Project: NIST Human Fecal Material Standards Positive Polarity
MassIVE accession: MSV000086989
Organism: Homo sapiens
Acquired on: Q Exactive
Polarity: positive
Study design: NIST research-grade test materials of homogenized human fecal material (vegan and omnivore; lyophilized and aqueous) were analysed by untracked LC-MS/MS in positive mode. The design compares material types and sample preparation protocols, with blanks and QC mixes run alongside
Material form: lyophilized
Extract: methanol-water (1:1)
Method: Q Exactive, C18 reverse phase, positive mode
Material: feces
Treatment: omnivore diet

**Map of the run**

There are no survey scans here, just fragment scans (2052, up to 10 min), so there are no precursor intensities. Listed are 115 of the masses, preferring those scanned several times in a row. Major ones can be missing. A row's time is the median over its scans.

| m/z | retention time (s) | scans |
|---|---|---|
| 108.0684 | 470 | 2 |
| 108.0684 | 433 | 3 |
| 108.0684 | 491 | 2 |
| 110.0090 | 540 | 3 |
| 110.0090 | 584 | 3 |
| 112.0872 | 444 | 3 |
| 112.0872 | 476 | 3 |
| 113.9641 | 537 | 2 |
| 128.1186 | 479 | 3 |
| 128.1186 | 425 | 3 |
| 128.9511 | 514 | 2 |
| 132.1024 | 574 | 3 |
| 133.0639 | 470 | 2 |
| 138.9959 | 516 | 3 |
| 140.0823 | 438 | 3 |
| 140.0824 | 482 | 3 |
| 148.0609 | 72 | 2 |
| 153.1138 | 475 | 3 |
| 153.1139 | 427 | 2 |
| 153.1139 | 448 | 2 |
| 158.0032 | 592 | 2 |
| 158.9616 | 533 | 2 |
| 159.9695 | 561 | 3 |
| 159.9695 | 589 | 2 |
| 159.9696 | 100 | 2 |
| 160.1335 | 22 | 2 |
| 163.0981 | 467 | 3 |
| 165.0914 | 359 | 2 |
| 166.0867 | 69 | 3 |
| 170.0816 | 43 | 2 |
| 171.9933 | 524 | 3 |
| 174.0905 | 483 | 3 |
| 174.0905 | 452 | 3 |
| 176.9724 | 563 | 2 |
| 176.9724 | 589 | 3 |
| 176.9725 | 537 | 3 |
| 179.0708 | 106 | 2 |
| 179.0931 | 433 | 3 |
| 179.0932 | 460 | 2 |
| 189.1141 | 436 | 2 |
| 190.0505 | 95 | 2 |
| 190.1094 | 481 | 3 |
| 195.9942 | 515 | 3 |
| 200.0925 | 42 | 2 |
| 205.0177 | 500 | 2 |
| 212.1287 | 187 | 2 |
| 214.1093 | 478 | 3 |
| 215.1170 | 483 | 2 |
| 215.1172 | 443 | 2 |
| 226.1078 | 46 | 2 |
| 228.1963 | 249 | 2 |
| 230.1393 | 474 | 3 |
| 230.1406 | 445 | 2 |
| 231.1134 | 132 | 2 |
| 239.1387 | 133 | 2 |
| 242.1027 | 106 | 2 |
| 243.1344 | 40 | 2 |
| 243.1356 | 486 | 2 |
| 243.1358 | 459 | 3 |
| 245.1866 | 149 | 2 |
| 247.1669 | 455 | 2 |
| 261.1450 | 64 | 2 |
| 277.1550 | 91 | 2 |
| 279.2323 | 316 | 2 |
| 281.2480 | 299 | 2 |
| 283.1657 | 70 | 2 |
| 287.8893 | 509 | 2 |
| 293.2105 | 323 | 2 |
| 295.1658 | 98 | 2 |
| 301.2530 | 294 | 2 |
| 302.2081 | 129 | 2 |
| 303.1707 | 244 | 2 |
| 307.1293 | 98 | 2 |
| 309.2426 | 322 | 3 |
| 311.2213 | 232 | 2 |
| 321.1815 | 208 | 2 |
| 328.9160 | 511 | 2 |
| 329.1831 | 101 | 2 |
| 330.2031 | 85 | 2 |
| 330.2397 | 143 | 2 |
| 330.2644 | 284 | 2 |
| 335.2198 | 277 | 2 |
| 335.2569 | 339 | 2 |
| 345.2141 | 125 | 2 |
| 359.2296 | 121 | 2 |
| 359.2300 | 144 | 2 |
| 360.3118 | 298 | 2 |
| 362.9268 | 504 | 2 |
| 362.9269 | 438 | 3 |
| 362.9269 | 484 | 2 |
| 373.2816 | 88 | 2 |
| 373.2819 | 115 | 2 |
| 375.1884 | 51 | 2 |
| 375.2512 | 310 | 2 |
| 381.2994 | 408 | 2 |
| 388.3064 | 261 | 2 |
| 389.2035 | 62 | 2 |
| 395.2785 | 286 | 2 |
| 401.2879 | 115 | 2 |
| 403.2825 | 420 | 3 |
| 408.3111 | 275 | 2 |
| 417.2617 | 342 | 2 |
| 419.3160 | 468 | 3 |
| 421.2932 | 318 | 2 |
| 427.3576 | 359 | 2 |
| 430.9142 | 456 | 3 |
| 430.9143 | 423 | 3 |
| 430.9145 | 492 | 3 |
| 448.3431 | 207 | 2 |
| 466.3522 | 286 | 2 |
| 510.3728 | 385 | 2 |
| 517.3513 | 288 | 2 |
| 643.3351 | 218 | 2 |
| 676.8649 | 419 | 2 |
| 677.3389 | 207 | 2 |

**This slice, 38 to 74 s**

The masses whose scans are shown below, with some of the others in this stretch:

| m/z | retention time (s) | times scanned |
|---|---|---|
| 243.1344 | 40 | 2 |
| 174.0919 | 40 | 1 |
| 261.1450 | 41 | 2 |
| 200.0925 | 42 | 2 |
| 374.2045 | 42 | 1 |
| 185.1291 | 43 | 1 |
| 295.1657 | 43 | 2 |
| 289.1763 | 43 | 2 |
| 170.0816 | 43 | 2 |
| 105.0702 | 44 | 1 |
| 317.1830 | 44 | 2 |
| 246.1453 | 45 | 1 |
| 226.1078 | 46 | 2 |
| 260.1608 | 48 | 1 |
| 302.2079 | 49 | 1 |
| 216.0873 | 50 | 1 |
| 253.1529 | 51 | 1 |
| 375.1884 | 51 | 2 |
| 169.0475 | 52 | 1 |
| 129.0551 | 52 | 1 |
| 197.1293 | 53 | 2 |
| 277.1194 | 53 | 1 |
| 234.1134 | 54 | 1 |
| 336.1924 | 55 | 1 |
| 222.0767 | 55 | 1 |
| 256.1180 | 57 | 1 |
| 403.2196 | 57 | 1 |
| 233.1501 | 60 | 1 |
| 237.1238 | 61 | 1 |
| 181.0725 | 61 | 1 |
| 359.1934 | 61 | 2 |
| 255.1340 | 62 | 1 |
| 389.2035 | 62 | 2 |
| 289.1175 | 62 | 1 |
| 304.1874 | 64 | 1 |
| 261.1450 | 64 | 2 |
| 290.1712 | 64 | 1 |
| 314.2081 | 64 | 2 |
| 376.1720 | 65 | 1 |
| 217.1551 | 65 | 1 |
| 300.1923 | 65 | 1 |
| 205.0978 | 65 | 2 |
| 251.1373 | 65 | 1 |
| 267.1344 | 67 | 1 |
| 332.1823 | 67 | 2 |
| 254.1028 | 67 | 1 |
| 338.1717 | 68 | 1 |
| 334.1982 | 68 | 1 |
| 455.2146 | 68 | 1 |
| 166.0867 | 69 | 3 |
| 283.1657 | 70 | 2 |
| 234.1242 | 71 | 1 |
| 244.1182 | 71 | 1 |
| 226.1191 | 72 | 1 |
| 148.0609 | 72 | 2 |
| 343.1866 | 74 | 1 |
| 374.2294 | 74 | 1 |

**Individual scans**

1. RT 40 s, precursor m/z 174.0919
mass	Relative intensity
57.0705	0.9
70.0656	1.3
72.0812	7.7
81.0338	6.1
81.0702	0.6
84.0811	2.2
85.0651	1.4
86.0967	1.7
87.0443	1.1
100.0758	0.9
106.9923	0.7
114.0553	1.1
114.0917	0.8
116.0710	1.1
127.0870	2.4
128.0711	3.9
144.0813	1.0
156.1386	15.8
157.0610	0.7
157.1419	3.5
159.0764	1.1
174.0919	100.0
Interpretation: Tentative composition C11H12NO+. The call may need more than this one scan.

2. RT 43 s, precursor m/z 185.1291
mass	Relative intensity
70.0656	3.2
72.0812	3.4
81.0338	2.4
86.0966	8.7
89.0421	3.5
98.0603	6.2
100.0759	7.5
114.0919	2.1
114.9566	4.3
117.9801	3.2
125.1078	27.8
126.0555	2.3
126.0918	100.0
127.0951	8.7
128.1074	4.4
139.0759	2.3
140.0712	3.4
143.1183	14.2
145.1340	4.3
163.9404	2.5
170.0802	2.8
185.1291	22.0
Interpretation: C9H17N2O2+; most likely C9H16N2O2 as [M+H]+. No structure assigned.
Annotated peaks:
86.0966 = C5H12N+ loss of C4H5NO2
98.0603 = C5H8NO+ loss of C4H9NO
100.0759 = C5H10NO+ loss of C4H7NO
125.1078 = C7H13N2+ loss of C2H4O2
126.0918 = C7H12NO+ loss of C2H5NO
128.1074 = C7H14NO+ loss of C2H3NO
143.1183 = C7H15N2O+ loss of C2H2O
185.1291 = C9H17N2O2+ precursor
Structure candidates for C9H16N2O2 [M+H]+, most likely first:
N-[3-(2-oxopyrrolidin-1-yl)propyl]acetamide, CC(=O)NCCCN1CCCC1=O: 0.44
something else: 0.56

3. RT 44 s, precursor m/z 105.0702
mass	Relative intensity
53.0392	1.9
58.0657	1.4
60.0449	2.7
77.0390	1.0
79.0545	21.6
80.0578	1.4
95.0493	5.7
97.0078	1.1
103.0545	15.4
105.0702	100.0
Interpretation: Ion formula C8H9+; adduct and structure open. Possibly formed in the source.

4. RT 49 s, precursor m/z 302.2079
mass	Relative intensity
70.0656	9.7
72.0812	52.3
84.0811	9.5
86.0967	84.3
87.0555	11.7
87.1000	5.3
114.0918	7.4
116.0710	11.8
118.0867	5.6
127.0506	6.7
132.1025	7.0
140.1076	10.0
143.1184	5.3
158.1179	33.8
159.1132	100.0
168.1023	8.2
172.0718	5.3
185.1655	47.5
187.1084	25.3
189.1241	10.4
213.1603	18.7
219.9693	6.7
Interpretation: Tentatively Val-Ala-Ile, CCC(C)C(NC(=O)C(C)NC(=O)C(N)C(C)C)C(=O)O or a related isomer (C14H27N3O4, [M+H]+). Class: Polypeptides.
Annotated peaks:
70.0656 = C4H8N+
72.0812 = C4H10N+
84.0811 = C5H10N+
86.0967 = C5H12N+
87.0555 = C3H7N2O+
114.0918 = C6H12NO+
116.0710 = C5H10NO2+
118.0867 = C5H12NO2+
127.0506 = C5H7N2O2+
132.1025 = C6H14NO2+
140.1076 = C8H14NO+
143.1184 = C7H15N2O+
158.1179 = C8H16NO2+
159.1132 = C7H15N2O2+
168.1023 = C9H14NO2+
172.0718 = C6H10N3O3+
185.1655 = C10H21N2O+
187.1084 = C8H15N2O3+
189.1241 = C8H17N2O3+
213.1603 = C11H21N2O2+ loss of C3H7NO2

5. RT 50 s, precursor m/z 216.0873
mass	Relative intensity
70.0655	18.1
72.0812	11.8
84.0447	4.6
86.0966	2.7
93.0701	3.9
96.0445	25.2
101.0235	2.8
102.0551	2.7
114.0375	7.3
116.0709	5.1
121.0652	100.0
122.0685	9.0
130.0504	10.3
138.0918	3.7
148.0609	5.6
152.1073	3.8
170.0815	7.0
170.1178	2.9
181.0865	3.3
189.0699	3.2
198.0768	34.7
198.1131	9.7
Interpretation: Likely Succinyl-L-proline, O=C(O)CCC(=O)N1CCCC1C(=O)O (C9H13NO5, [M+H]+). Class: Carboxylic acids and derivatives.
Annotated peaks:
70.0655 = C4H8N+ pyrrolinium (proline/pyrrolidine immonium)
72.0812 = C4H10N+
84.0447 = C4H6NO+
96.0445 = C5H6NO+
116.0709 = C5H10NO2+
121.0652 = C8H9O+ loss of CH5NO4
130.0504 = C5H8NO3+ loss of C4H6O2
148.0609 = C5H10NO4+ loss of C4H4O
170.0815 = C8H12NO3+ loss of CH2O2
198.0768 = C9H12NO4+ loss of H2O
Structure candidates for C9H13NO5 [M+H]+, most likely first:
Succinyl-L-proline, O=C(O)CCC(=O)N1CCCC1C(=O)O: 0.85
something else: 0.15

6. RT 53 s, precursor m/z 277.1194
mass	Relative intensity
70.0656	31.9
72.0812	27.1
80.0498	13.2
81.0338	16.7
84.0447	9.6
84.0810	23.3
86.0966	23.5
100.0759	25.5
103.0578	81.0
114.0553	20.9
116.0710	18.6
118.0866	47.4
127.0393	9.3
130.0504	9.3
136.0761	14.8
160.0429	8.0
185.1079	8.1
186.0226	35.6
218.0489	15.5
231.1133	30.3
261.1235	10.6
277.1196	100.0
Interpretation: Neutral losses: CH2O2 to 231.1133. Fragments with one fitting formula: 136.0761 C8H10NO+, 130.0504 C5H8NO3+, 127.0393 C6H7O3+, 118.0866 C5H12NO2+, 116.0710 C5H10NO2+, 114.0553 C5H8NO2+, 100.0759 C5H10NO+, 86.0966 C5H12N+, 84.0810 C5H10N+, 84.0447 C4H6NO+, 81.0338 C5H5O+, 80.0498 C5H6N+, 72.0812 C4H10N+, 70.0656 C4H8N+. Formula: undetermined. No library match.

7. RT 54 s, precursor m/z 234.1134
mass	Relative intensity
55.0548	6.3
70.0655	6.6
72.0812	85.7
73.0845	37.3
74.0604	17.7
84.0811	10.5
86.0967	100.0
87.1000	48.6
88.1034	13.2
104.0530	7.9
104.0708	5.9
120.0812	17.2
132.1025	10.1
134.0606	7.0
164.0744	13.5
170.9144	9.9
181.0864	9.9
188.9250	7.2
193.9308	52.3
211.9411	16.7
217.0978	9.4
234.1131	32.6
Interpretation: Tentative composition C13H16NO3+.
Annotated peaks:
55.0548 = C4H7+
70.0655 = C4H8N+
72.0812 = C4H10N+
74.0604 = C3H8NO+
84.0811 = C5H10N+
86.0967 = C5H12N+
104.0708 = C4H10NO2+
120.0812 = C8H10N+
134.0606 = C8H8NO+
181.0864 = C10H13O3+ loss of C3H3N
234.1131 = C13H16NO3+ precursor

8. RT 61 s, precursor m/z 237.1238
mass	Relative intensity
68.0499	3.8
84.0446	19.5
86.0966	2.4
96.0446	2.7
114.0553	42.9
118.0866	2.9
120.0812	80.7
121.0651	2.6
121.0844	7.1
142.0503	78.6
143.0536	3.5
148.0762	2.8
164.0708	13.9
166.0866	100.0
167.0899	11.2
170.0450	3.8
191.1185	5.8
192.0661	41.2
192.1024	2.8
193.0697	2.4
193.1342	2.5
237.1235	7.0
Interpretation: Tentatively Ala-phe, CC(N)C(=O)NC(Cc1ccccc1)C(=O)O or a related isomer (C12H16N2O3, [M+H]+). Class: Carboxylic acids and derivatives.
Annotated peaks:
84.0446 = C4H6NO+
114.0553 = C5H8NO2+
120.0812 = C8H10N+
142.0503 = C6H8NO3+ loss of C6H9N
164.0708 = C9H10NO2+ loss of C3H7NO
166.0866 = C9H12NO2+ loss of C3H5NO
191.1185 = C11H15N2O+ loss of CH2O2
192.0661 = C10H10NO3+ loss of C2H7N
237.1235 = C12H17N2O3+ precursor
Structure candidates for C12H16N2O3 [M+H]+, most likely first:
Ala-phe, CC(N)C(=O)NC(Cc1ccccc1)C(=O)O: 0.10
something else: 0.90

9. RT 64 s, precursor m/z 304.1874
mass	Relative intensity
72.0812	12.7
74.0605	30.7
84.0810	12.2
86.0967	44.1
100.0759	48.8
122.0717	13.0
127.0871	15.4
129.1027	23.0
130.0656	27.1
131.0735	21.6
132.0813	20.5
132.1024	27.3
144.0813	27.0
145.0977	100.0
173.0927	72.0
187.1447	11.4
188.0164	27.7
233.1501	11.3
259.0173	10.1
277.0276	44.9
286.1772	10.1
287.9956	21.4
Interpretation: C13H26N3O5+; most likely C13H25N3O5 as [M+H]+. No structure assigned.
Annotated peaks:
72.0812 = C4H10N+
74.0605 = C3H8NO+
84.0810 = C5H10N+
86.0967 = C5H12N+
100.0759 = C5H10NO+
122.0717 = C6H8N3+
127.0871 = C6H11N2O+
129.1027 = C6H13N2O+
130.0656 = C9H8N+
131.0735 = C9H9N+•
132.0813 = C9H10N+
132.1024 = C6H14NO2+
144.0813 = C10H10N+
145.0977 = C6H13N2O2+
173.0927 = C7H13N2O3+
187.1447 = C9H19N2O2+
233.1501 = C10H21N2O4+ loss of C3H5NO
286.1772 = C13H24N3O4+ loss of H2O
Structure candidates for C13H25N3O5 [M+H]+, most likely first:
Ala-Thr-Leu, CC(C)CC(NC(=O)C(NC(=O)C(C)N)C(C)O)C(=O)O: 0.08
Ala-Thr-Ile, CCC(C)C(NC(=O)C(NC(=O)C(C)N)C(C)O)C(=O)O: 0.05
something else: 0.87

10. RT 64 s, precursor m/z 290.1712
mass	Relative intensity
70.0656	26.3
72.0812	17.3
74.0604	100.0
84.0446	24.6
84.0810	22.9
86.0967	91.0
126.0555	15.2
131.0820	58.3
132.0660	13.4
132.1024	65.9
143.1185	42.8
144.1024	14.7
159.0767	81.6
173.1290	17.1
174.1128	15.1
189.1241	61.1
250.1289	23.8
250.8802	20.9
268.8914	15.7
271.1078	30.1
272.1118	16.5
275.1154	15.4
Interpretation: C12H24N3O5+; most likely C12H23N3O5 as [M+H]+. No structure assigned. Class: Carboxylic acids and derivatives.
Annotated peaks:
70.0656 = C4H8N+
72.0812 = C4H10N+
74.0604 = C3H8NO+
84.0446 = C4H6NO+
84.0810 = C5H10N+
86.0967 = C5H12N+
126.0555 = C6H8NO2+
131.0820 = C5H11N2O2+
132.0660 = C5H10NO3+
132.1024 = C6H14NO2+
143.1185 = C7H15N2O+
144.1024 = C7H14NO2+
159.0767 = C6H11N2O3+
173.1290 = C8H17N2O2+
174.1128 = C8H16NO3+
189.1241 = C8H17N2O3+
Structure candidates for C12H23N3O5 [M+H]+, most likely first:
Thr-Gly-Leu, CC(C)CC(NC(=O)CNC(=O)C(N)C(C)O)C(=O)O: 0.29
Thr-Gly-Ile, CCC(C)C(NC(=O)CNC(=O)C(N)C(C)O)C(=O)O: 0.13
something else: 0.58

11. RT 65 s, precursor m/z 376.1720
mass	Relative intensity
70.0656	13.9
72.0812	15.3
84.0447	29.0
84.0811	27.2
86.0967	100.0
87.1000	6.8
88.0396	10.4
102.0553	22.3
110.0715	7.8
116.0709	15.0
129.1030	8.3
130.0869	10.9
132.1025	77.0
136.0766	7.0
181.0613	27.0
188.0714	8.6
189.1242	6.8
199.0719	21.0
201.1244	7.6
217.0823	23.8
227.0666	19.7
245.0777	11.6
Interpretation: C15H26N3O8+; most likely C15H25N3O8 as [M+H]+. No structure assigned. Class: Polypeptides.
Annotated peaks:
70.0656 = C4H8N+
72.0812 = C4H10N+
84.0447 = C4H6NO+
84.0811 = C5H10N+
86.0967 = C5H12N+
88.0396 = C3H6NO2+
102.0553 = C4H8NO2+
110.0715 = C5H8N3+
116.0709 = C5H10NO2+
129.1030 = C6H13N2O+
130.0869 = C6H12NO2+
132.1025 = C6H14NO2+
136.0766 = C8H10NO+
181.0613 = C8H9N2O3+
188.0714 = C11H10NO2+
189.1242 = C8H17N2O3+
199.0719 = C8H11N2O4+
201.1244 = C9H17N2O3+
217.0823 = C8H13N2O5+
227.0666 = C9H11N2O5+
245.0777 = C9H13N2O6+
Structure candidates for C15H25N3O8 [M+H]+, most likely first:
Glu-Asp-Ile, CCC(C)C(NC(=O)C(CC(=O)O)NC(=O)C(N)CCC(=O)O)C(=O)O: 0.06
Glu-Asp-Leu, CC(C)CC(NC(=O)C(CC(=O)O)NC(=O)C(N)CCC(=O)O)C(=O)O: 0.04
something else: 0.90

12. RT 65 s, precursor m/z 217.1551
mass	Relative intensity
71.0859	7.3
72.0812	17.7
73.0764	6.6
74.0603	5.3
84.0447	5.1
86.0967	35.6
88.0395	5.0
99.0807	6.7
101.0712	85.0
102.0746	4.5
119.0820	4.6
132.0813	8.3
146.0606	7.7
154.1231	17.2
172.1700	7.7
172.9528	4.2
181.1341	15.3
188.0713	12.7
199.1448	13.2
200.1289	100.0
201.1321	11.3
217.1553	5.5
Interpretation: C10H21N2O3+; most likely C10H20N2O3 as [M+H]+. No structure assigned. Class: Carboxylic acids and derivatives.
Annotated peaks:
71.0859 = C5H11+
72.0812 = C4H10N+
73.0764 = C3H9N2+
74.0603 = C3H8NO+
84.0447 = C4H6NO+
86.0967 = C5H12N+
88.0395 = C3H6NO2+
99.0807 = C6H11O+
101.0712 = C4H9N2O+
119.0820 = C4H11N2O2+ loss of C6H10O
132.0813 = C9H10N+
154.1231 = C9H16NO+ loss of CH5NO2
181.1341 = C10H17N2O+ loss of 2 H2O
199.1448 = C10H19N2O2+ loss of H2O
200.1289 = C10H18NO3+ loss of NH3
217.1553 = C10H21N2O3+ precursor
Structure candidates for C10H20N2O3 [M+H]+, most likely first:
CCCCCC(=O)NC(CCN)C(=O)O (in silico): 0.21
something else: 0.79

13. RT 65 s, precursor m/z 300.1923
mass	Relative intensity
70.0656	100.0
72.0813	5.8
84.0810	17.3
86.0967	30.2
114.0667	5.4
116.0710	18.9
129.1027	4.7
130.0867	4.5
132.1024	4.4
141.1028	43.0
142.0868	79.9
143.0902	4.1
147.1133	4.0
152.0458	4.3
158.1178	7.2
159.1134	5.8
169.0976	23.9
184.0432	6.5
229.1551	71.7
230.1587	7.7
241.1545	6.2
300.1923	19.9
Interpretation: Ion formula C14H26N3O4+; adduct and structure open.
Annotated peaks:
70.0656 = C4H8N+
72.0813 = C4H10N+
84.0810 = C5H10N+
86.0967 = C5H12N+
114.0667 = C4H8N3O+
116.0710 = C5H10NO2+
129.1027 = C6H13N2O+
130.0867 = C6H12NO2+
132.1024 = C6H14NO2+
141.1028 = C7H13N2O+
142.0868 = C7H12NO2+
147.1133 = C6H15N2O2+
152.0458 = C6H6N3O2+
158.1178 = C8H16NO2+
159.1134 = C7H15N2O2+
169.0976 = C8H13N2O2+
229.1551 = C11H21N2O3+ loss of C3H5NO
241.1545 = C12H21N2O3+ loss of C2H5NO
300.1923 = C14H26N3O4+ precursor

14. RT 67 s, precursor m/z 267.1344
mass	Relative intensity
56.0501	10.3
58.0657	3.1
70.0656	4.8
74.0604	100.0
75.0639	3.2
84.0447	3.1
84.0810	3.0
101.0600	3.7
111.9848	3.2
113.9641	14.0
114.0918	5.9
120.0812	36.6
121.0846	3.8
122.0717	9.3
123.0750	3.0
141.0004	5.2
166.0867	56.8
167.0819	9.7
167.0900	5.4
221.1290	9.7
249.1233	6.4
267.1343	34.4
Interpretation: Formula C13H18N2O4, ion [M+H]+. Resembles H-Thr-Phe-OH (CC(O)C(N)C(=O)NC(Cc1ccccc1)C(=O)O) but not peak for peak; possibly an isomer. Compound class: Organic acids and derivatives > Carboxylic acids and derivatives.
Annotated peaks:
56.0501 = C3H6N+
58.0657 = C3H8N+
70.0656 = C4H8N+
74.0604 = C3H8NO+
84.0447 = C4H6NO+
84.0810 = C5H10N+
120.0812 = C8H10N+
166.0867 = C9H12NO2+
221.1290 = C12H17N2O2+ loss of CH2O2
249.1233 = C13H17N2O3+ loss of H2O
267.1343 = C13H19N2O4+ precursor

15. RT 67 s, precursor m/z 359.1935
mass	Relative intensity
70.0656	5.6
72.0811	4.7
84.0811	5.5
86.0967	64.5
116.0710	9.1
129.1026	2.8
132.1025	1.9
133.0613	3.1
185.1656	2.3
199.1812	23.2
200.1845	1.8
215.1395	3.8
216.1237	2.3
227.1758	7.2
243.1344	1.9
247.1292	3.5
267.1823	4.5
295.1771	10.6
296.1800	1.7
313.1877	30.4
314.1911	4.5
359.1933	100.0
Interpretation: C15H27N4O6+; most likely C15H26N4O6 as [M+H]+. No structure assigned.
Annotated peaks:
70.0656 = C4H8N+
72.0811 = C4H10N+
84.0811 = C5H10N+
86.0967 = C5H12N+
116.0710 = C5H10NO2+
129.1026 = C6H13N2O+
133.0613 = C4H9N2O3+
199.1812 = C11H23N2O+
215.1395 = C10H19N2O3+
227.1758 = C12H23N2O2+
247.1292 = C10H19N2O5+
267.1823 = C13H23N4O2+ loss of C2H4O4
295.1771 = C14H23N4O3+ loss of CH2O2 + H2O
313.1877 = C14H25N4O4+ loss of CH2O2
359.1933 = C15H27N4O6+ precursor

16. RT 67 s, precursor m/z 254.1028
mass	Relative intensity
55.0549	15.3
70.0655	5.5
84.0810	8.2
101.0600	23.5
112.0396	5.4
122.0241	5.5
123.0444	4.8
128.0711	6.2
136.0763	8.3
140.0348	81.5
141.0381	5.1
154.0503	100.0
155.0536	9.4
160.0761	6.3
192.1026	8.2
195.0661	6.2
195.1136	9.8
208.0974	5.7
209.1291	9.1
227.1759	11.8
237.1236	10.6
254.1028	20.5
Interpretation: C12H16NO5+; most likely C12H15NO5 as [M+H]+. No structure assigned.
Annotated peaks:
55.0549 = C4H7+
70.0655 = C4H8N+
84.0810 = C5H10N+
101.0600 = C5H9O2+
112.0396 = C5H6NO2+
122.0241 = C6H4NO2+
123.0444 = C7H7O2+
128.0711 = C6H10NO2+
136.0763 = C8H10NO+
140.0348 = C6H6NO3+
154.0503 = C7H8NO3+
160.0761 = C10H10NO+ loss of C2H6O4
192.1026 = C11H14NO2+ loss of CH2O3
195.0661 = C10H11O4+ loss of C2H5NO
208.0974 = C11H14NO3+ loss of CH2O2
254.1028 = C12H16NO5+ precursor

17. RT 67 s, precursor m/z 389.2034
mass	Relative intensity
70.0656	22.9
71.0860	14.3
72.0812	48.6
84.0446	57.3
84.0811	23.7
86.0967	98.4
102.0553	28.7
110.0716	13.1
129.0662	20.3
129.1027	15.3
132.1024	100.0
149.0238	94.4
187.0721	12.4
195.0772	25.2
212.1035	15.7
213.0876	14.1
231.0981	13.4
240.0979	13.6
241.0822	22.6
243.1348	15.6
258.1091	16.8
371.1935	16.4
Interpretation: C16H29N4O7+; most likely C16H28N4O7 as [M+H]+. No structure assigned.
Annotated peaks:
70.0656 = C4H8N+
71.0860 = C5H11+
72.0812 = C4H10N+
84.0446 = C4H6NO+
84.0811 = C5H10N+
86.0967 = C5H12N+
102.0553 = C4H8NO2+
110.0716 = C5H8N3+
129.0662 = C5H9N2O2+
129.1027 = C6H13N2O+
132.1024 = C6H14NO2+
149.0238 = C8H5O3+
187.0721 = C7H11N2O4+
195.0772 = C9H11N2O3+
212.1035 = C9H14N3O3+
213.0876 = C9H13N2O4+
231.0981 = C9H15N2O5+
240.0979 = C10H14N3O4+
241.0822 = C10H13N2O5+
243.1348 = C11H19N2O4+
258.1091 = C10H16N3O5+
371.1935 = C16H27N4O6+ loss of H2O
Structure candidates for C16H28N4O7 [M+H]+, most likely first:
Glu-Gln-Leu, CC(C)CC(NC(=O)C(CCC(N)=O)NC(=O)C(N)CCC(=O)O)C(=O)O: 0.18
Gln-Glu-Leu, CC(C)CC(NC(=O)C(CCC(=O)O)NC(=O)C(N)CCC(N)=O)C(=O)O: 0.06
Glu-Gln-Ile, CCC(C)C(NC(=O)C(CCC(N)=O)NC(=O)C(N)CCC(=O)O)C(=O)O: 0.04
something else: 0.72

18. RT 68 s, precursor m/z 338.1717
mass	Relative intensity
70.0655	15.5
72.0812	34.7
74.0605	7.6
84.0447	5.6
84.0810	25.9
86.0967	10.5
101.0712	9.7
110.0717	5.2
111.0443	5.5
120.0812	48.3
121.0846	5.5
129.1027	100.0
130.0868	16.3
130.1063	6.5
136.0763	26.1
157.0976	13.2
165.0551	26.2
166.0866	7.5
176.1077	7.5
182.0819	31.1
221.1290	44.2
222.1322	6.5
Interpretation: C16H24N3O5+; most likely C16H23N3O5 as [M+H]+. No structure assigned.
Annotated peaks:
70.0655 = C4H8N+
72.0812 = C4H10N+
74.0605 = C3H8NO+
84.0447 = C4H6NO+
84.0810 = C5H10N+
86.0967 = C5H12N+
101.0712 = C4H9N2O+
110.0717 = C5H8N3+
111.0443 = C6H7O2+
120.0812 = C8H10N+
129.1027 = C6H13N2O+
130.0868 = C6H12NO2+
136.0763 = C8H10NO+
157.0976 = C7H13N2O2+
165.0551 = C9H9O3+
166.0866 = C9H12NO2+
176.1077 = C11H14NO+
182.0819 = C9H12NO3+
221.1290 = C12H17N2O2+
Structure candidates for C16H23N3O5 [M+H]+, most likely first:
Gly-Val-Tyr, CC(C)C(NC(=O)CN)C(=O)NC(Cc1ccc(O)cc1)C(=O)O: 0.19
Val-Gly-Tyr, CC(C)C(N)C(=O)NCC(=O)NC(Cc1ccc(O)cc1)C(=O)O: 0.04
something else: 0.77

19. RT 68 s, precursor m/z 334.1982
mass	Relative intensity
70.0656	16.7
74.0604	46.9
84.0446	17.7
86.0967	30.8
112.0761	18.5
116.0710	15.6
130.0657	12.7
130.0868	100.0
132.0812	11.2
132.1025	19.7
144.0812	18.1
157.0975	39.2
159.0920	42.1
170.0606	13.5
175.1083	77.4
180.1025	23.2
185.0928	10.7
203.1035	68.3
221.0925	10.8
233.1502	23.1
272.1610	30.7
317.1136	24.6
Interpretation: Tentatively Thr-Thr-Leu, CC(C)CC(NC(=O)C(NC(=O)C(N)C(C)O)C(C)O)C(=O)O or a related isomer (C14H27N3O6, [M+H]+).
Annotated peaks:
70.0656 = C4H8N+
74.0604 = C3H8NO+
84.0446 = C4H6NO+
86.0967 = C5H12N+
112.0761 = C6H10NO+
116.0710 = C5H10NO2+
130.0657 = C9H8N+
130.0868 = C6H12NO2+
132.0812 = C9H10N+
132.1025 = C6H14NO2+
144.0812 = C10H10N+
157.0975 = C7H13N2O2+
159.0920 = C10H11N2+
170.0606 = C11H8NO+
175.1083 = C7H15N2O3+
180.1025 = C10H14NO2+
185.0928 = C8H13N2O3+
203.1035 = C8H15N2O4+
221.0925 = C11H13N2O3+
233.1502 = C10H21N2O4+
272.1610 = C12H22N3O4+ loss of C2H6O2
Structure candidates for C14H27N3O6 [M+H]+, most likely first:
Thr-Thr-Leu, CC(C)CC(NC(=O)C(NC(=O)C(N)C(C)O)C(C)O)C(=O)O: 0.15
Thr-Thr-Ile, CCC(C)C(NC(=O)C(NC(=O)C(N)C(C)O)C(C)O)C(=O)O: 0.11
something else: 0.74

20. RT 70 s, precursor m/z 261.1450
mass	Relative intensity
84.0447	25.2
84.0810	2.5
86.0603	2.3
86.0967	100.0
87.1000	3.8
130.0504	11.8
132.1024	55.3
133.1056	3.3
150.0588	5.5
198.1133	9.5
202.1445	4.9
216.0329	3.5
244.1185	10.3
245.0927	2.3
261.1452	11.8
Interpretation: C11H20N2O5, seen as [M+H]+. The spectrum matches gamma-Glutamylleucine, CC(C)CC(NC(=O)CCC(N)C(=O)O)C(=O)O (MSI level 2). Stereochemistry is not determined. (Organic acids and derivatives > Carboxylic acids and derivatives).
Annotated peaks:
84.0447 = C4H6NO+
86.0603 = C4H8NO+
86.0967 = C5H12N+
130.0504 = C5H8NO3+
132.1024 = C6H14NO2+
198.1133 = C10H16NO3+ loss of CH5NO2
244.1185 = C11H18NO5+ loss of NH3
261.1452 = C11H21N2O5+ precursor

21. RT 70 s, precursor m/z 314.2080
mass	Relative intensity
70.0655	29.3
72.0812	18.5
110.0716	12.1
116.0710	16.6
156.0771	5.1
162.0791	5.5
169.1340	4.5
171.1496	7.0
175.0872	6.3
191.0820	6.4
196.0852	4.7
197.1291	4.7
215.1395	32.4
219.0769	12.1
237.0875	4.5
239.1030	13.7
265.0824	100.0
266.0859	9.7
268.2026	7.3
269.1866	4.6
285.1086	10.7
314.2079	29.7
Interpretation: Ion formula C15H28N3O4+; adduct and structure open.

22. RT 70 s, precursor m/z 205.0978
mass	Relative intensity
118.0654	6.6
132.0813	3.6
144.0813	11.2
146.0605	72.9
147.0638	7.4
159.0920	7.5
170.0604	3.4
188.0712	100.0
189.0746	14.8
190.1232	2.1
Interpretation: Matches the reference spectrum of Tryptophan. Formula C11H12N2O2, ion [M+H]+, structure NC(Cc1c[nH]c2ccccc12)C(=O)O. The isomer O=C(O)CNCc1c[nH]c2ccccc12 fits about as well. Compound class: Organoheterocyclic compounds > Indoles and derivatives.
Annotated peaks:
118.0654 = C8H8N+ loss of C3H5NO2
132.0813 = C9H10N+ loss of C2H3NO2
144.0813 = C10H10N+ loss of CH3NO2
146.0605 = C9H8NO+ loss of C2H5NO
159.0920 = C10H11N2+ loss of CH2O2
170.0604 = C11H8NO+ loss of H2O + NH3
188.0712 = C11H10NO2+ loss of NH3

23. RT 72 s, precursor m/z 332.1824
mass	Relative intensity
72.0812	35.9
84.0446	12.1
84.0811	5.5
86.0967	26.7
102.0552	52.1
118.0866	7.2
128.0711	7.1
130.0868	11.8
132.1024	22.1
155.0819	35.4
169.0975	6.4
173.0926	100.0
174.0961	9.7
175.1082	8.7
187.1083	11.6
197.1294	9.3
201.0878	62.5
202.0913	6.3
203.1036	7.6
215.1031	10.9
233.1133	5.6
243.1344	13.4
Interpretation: C14H26N3O6+; most likely C14H25N3O6 as [M+H]+. No structure assigned.
Annotated peaks:
72.0812 = C4H10N+
84.0446 = C4H6NO+
84.0811 = C5H10N+
86.0967 = C5H12N+
102.0552 = C4H8NO2+
118.0866 = C5H12NO2+
128.0711 = C6H10NO2+
130.0868 = C6H12NO2+
132.1024 = C6H14NO2+
155.0819 = C7H11N2O2+
169.0975 = C8H13N2O2+
173.0926 = C7H13N2O3+
175.1082 = C7H15N2O3+
187.1083 = C8H15N2O3+
197.1294 = C10H17N2O2+
201.0878 = C8H13N2O4+
203.1036 = C8H15N2O4+
215.1031 = C9H15N2O4+
233.1133 = C9H17N2O5+ loss of C5H9NO
243.1344 = C11H19N2O4+ loss of C3H7NO2

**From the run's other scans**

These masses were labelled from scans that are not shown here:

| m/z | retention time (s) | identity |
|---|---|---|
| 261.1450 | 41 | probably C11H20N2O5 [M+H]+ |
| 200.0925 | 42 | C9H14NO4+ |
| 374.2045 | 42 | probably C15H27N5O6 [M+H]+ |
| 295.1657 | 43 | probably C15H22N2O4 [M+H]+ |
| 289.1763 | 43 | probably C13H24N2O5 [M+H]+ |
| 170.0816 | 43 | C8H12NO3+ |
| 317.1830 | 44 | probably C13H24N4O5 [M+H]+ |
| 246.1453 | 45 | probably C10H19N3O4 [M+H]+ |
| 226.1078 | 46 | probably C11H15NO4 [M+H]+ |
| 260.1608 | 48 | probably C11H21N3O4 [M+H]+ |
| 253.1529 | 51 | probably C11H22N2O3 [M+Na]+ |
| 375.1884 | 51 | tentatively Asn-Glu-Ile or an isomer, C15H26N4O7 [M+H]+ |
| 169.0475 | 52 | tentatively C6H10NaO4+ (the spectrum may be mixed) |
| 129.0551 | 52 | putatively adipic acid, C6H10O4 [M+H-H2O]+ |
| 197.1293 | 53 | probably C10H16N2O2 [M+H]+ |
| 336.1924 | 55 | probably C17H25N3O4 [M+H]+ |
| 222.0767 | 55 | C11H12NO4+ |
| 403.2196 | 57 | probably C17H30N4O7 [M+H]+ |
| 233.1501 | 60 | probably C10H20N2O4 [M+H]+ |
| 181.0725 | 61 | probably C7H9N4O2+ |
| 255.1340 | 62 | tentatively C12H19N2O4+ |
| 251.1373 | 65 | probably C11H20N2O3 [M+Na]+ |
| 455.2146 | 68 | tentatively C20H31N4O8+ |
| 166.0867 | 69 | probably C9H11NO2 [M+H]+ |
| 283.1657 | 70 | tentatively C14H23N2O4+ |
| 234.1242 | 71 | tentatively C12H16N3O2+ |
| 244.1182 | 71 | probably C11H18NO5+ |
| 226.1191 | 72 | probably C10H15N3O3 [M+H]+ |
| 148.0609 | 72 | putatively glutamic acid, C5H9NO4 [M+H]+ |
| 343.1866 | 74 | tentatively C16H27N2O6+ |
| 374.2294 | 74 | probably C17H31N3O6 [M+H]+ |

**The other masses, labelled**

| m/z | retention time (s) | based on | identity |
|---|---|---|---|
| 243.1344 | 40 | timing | probably [M+H-H2O]+ of the molecule that gives 261.1450 (C11H20N2O5) |
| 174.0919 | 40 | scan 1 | tentatively C11H12NO+ |
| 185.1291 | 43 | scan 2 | probably C9H16N2O2 [M+H]+ |
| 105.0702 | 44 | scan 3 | probably C8H9+ |
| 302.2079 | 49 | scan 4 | tentatively Val-Ala-Ile or an isomer, C14H27N3O4 [M+H]+ |
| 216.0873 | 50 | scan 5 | likely Succinyl-L-proline, C9H13NO5 [M+H]+ |
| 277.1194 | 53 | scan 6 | unknown |
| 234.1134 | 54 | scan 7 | tentatively C13H16NO3+ |
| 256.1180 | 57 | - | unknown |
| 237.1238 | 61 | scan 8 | tentatively Ala-phe or an isomer, C12H16N2O3 [M+H]+ |
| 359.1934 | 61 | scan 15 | probably C15H26N4O6 [M+H]+ |
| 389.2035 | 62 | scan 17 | probably C16H28N4O7 [M+H]+ |
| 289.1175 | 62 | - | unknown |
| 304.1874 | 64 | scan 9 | probably C13H25N3O5 [M+H]+ |
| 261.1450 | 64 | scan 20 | putatively gamma-Glutamylleucine or an isomer, C11H20N2O5 [M+H]+ |
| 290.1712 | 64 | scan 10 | probably C12H23N3O5 [M+H]+ |
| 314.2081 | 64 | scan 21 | probably C15H28N3O4+ |
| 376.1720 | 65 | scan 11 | probably C15H25N3O8 [M+H]+ |
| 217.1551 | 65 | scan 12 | probably C10H20N2O3 [M+H]+ |
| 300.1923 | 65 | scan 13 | C14H26N3O4+ |
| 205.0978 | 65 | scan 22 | putatively Tryptophan or an isomer, C11H12N2O2 [M+H]+ |
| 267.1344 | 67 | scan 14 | tentatively H-Thr-Phe-OH or an isomer, C13H18N2O4 [M+H]+ |
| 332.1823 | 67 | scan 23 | probably C14H25N3O6 [M+H]+ |
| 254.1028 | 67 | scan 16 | probably C12H15NO5 [M+H]+ |
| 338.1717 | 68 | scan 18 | probably C16H23N3O5 [M+H]+ |
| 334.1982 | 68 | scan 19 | tentatively Thr-Thr-Leu or an isomer, C14H27N3O6 [M+H]+ |

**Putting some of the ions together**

- At 41 s, 2 masses probably come from one molecule, C11H20N2O5: 261.1450 [M+H]+ and 243.1344 [M+H-H2O]+.